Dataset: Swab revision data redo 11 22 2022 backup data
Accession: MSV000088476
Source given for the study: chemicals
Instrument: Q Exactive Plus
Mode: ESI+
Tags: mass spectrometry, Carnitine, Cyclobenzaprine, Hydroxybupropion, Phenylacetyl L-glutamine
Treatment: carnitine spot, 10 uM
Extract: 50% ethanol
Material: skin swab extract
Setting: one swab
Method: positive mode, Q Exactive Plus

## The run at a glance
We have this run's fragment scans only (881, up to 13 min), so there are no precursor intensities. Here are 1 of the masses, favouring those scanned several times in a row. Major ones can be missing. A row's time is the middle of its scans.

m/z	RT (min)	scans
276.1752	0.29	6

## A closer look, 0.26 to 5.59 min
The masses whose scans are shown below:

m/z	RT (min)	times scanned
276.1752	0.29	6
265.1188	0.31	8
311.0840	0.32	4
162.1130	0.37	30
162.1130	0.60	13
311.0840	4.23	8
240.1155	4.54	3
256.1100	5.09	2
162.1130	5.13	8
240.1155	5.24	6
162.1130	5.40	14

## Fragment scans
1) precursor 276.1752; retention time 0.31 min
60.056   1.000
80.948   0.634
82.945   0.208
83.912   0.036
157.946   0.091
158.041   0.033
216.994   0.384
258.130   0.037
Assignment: Reads as inorganic or metal-containing ion. This scan alone may not settle the call.

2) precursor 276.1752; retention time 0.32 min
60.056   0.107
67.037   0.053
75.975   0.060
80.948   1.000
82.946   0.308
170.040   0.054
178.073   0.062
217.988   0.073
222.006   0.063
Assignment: Reads as inorganic or metal-containing ion. This scan alone may not settle the call.

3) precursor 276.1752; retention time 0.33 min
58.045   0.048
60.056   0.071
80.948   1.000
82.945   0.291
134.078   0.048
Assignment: Reads as inorganic or metal-containing ion. This scan alone may not settle the call.

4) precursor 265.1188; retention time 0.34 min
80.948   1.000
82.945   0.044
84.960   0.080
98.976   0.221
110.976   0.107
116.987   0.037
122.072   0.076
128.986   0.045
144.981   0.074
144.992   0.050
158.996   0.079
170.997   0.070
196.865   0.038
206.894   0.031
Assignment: Ion formula probably C13H17N2O4+. This scan alone may not settle the call. Much of the strong signal is not assigned to this ion.

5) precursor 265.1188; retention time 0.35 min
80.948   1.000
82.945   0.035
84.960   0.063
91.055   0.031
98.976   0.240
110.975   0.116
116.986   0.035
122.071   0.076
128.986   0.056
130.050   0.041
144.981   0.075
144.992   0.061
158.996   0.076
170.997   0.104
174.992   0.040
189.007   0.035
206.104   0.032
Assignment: Ion formula probably C13H17N2O4+. This scan alone may not settle the call. Much of the strong signal is not assigned to this ion.

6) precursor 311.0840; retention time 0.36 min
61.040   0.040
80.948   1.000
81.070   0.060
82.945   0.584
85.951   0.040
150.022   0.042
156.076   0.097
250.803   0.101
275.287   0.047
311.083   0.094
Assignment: Fragments with one fitting formula: 156.076 C6H10N3O2+, 81.070 C6H9+.

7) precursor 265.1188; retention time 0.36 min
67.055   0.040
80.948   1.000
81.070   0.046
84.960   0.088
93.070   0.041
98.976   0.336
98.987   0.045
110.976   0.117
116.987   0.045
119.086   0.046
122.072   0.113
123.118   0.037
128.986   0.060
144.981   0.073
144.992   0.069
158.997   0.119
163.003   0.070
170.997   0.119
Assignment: Ion formula probably C13H17N2O4+. This scan alone may not settle the call. Much of the strong signal is not assigned to this ion.

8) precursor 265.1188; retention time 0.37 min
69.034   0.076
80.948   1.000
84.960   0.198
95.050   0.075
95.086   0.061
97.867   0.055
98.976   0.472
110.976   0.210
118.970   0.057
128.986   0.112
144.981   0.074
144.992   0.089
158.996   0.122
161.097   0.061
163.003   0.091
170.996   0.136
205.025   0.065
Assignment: Ion formula probably C13H17N2O4+. This scan alone may not settle the call. Much of the strong signal is not assigned to this ion.

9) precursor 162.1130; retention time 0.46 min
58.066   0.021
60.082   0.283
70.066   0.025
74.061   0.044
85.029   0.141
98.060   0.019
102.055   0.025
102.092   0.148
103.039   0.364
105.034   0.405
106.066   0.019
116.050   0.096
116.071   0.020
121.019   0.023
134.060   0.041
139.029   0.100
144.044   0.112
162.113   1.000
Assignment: Composition C7H16NO3+; not identified further.

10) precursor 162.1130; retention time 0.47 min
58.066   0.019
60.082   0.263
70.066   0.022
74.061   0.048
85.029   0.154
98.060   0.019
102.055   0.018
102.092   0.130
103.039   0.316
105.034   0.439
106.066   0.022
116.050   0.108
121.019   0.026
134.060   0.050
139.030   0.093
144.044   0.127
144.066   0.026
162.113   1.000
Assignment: Composition C7H16NO3+; not identified further.

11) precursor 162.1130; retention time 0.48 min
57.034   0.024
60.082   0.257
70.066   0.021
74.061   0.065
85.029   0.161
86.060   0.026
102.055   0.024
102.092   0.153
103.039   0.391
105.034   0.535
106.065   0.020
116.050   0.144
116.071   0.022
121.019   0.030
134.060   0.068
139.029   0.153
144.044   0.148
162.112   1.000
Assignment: Composition C7H16NO3+; not identified further.

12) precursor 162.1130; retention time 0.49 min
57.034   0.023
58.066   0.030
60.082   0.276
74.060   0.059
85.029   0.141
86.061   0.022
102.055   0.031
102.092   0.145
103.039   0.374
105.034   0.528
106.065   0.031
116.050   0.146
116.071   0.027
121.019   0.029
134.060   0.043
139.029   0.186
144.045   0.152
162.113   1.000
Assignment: Composition C7H16NO3+; not identified further.

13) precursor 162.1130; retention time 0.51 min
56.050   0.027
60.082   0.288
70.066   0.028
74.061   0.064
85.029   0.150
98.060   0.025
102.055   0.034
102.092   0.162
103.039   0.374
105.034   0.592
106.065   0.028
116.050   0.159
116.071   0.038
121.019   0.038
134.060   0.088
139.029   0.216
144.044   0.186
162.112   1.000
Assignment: Assigned ions: 103.039 C4H7O3+, 102.092 C5H12NO+, 60.082 C3H10N+. Composition C7H16NO3+; not identified further.

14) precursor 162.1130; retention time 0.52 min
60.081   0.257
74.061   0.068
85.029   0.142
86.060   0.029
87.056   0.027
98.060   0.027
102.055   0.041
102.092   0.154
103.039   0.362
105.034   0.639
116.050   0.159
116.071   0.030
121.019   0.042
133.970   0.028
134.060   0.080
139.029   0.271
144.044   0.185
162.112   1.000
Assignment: Composition C7H16NO3+; not identified further.

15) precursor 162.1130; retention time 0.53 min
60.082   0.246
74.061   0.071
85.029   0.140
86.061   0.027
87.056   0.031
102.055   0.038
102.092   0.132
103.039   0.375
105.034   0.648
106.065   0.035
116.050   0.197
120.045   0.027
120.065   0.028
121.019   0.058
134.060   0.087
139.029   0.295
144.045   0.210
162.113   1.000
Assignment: Assigned product ions: 103.039 C4H7O3+, 102.092 C5H12NO+, 102.055 C4H8NO2+, 85.029 C4H5O2+, 74.061 C3H8NO+, 60.082 C3H10N+. Composition C7H16NO3+; not identified further.

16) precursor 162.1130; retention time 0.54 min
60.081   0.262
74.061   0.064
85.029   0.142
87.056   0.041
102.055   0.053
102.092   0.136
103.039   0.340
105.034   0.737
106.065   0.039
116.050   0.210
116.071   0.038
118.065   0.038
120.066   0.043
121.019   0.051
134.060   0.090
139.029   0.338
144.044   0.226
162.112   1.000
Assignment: Fragment formulas: 103.039 C4H7O3+, 102.092 C5H12NO+, 102.055 C4H8NO2+, 85.029 C4H5O2+, 74.061 C3H8NO+, 60.081 C3H10N+. Composition C7H16NO3+; not identified further.

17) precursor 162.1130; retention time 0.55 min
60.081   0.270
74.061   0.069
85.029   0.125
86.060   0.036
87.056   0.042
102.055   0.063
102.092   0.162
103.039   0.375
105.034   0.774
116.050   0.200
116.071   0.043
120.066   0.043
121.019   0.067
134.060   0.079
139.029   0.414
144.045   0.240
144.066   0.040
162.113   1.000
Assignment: Assigned product ions: 103.039 C4H7O3+, 102.092 C5H12NO+, 102.055 C4H8NO2+, 85.029 C4H5O2+, 74.061 C3H8NO+, 60.081 C3H10N+. Composition C7H16NO3+; not identified further.

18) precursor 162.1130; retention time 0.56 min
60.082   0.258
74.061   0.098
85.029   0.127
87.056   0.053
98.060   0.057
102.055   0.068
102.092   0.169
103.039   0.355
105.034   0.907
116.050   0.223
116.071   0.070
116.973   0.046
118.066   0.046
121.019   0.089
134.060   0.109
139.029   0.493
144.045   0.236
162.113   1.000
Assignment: Fragment formulas: 103.039 C4H7O3+, 102.092 C5H12NO+, 60.082 C3H10N+. Composition C7H16NO3+; not identified further.

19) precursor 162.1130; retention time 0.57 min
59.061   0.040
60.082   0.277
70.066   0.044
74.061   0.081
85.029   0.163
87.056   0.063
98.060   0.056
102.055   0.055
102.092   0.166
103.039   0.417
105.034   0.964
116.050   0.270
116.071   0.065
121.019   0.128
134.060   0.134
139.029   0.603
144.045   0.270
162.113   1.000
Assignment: Composition C7H16NO3+; not identified further.

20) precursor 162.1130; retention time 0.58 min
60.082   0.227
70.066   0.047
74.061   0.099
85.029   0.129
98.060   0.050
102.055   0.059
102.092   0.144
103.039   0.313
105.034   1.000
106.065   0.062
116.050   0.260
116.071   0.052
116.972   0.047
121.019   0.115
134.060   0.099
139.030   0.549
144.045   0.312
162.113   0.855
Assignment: Composition C7H16NO3+; not identified further.

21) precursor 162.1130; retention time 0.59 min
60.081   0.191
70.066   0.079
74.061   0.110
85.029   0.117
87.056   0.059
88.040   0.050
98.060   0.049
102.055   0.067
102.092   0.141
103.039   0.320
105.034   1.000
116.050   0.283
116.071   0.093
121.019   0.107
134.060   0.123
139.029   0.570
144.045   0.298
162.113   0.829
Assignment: Composition C7H16NO3+; not identified further.

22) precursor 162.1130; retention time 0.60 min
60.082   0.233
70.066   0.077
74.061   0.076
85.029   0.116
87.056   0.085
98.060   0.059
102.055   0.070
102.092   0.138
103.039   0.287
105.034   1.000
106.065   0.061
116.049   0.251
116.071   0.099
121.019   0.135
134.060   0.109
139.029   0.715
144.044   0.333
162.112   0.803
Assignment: Fragment formulas: 116.071 C5H10NO2+, 103.039 C4H7O3+, 102.092 C5H12NO+, 85.029 C4H5O2+, 70.066 C4H8N+, 60.082 C3H10N+. Composition C7H16NO3+; not identified further.

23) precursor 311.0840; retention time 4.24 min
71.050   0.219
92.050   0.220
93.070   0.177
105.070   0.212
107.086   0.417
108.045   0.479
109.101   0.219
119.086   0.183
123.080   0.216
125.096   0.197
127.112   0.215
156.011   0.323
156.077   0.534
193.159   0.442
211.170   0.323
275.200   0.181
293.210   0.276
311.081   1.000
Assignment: [M+H]+ of C12H14N4O4S; probably Sulfadimethoxine, COc1cc(NS(=O)(=O)c2ccc(N)cc2)nc(OC)n1 or a near isomer. Class: Benzene and substituted derivatives. This scan alone may not settle the call.
Candidates for C12H14N4O4S [M+H]+, with the chance of each: Sulfadimethoxine, COc1cc(NS(=O)(=O)c2ccc(N)cc2)nc(OC)n1 0.39; Sulfadoxine, COc1ncnc(NS(=O)(=O)c2ccc(N)cc2)c1OC 0.08; sulphamoprine, COc1cc(OC)nc(NS(=O)(=O)c2ccc(N)cc2)n1 0.06; not listed 0.47

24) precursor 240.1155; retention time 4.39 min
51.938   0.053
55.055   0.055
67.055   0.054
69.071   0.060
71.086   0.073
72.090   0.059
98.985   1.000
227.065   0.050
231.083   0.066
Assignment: Fragments with one fitting formula: 71.086 C5H11+, 69.071 C5H9+, 67.055 C5H7+, 55.055 C4H7+.

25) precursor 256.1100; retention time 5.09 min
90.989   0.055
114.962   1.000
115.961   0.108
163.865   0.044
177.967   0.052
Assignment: Ion formula probably C13H19ClNO2+. Much of the strong signal is not assigned to this ion.

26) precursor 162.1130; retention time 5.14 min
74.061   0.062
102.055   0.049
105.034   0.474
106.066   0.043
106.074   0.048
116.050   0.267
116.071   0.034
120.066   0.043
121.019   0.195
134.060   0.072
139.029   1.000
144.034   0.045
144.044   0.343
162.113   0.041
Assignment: Ion formula probably C7H16NO3+. Another ion of the same compound would help confirm this.

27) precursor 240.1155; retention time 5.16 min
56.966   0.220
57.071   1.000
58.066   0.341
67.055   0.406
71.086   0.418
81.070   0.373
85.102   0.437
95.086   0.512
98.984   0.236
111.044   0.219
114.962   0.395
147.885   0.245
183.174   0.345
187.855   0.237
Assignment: Ion formula probably C13H19ClNO+.

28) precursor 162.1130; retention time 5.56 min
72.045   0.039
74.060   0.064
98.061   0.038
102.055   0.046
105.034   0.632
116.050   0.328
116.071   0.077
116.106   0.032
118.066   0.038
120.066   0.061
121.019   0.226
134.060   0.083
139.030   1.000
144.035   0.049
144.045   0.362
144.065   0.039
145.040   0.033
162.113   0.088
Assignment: Ion formula probably C7H16NO3+. Another ion of the same compound would help confirm this.

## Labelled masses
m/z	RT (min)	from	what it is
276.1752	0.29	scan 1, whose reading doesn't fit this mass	unknown
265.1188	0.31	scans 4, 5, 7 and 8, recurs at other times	tentatively C13H17N2O4+ (the spectrum may be mixed) (perhaps background, or a peak's tail)
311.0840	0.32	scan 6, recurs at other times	unknown (perhaps background, or a peak's tail)
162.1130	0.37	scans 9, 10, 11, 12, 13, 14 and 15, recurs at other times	C7H16NO3+ (perhaps background, or a peak's tail)
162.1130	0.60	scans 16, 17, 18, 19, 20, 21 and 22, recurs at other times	probably C7H16NO3+ (perhaps background, or a peak's tail)
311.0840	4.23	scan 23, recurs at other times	likely Sulfadimethoxine or an isomer, C12H14N4O4S [M+H]+, often an added standard (perhaps background, or a peak's tail)
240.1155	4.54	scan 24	unknown
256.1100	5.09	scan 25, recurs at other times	tentatively C13H19ClNO2+ (the spectrum may be mixed) (perhaps background, or a peak's tail)
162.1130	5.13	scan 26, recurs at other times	tentatively C7H16NO3+ (perhaps background, or a peak's tail)
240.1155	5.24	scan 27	tentatively C13H19ClNO+
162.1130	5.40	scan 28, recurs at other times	tentatively C7H16NO3+ (perhaps background, or a peak's tail)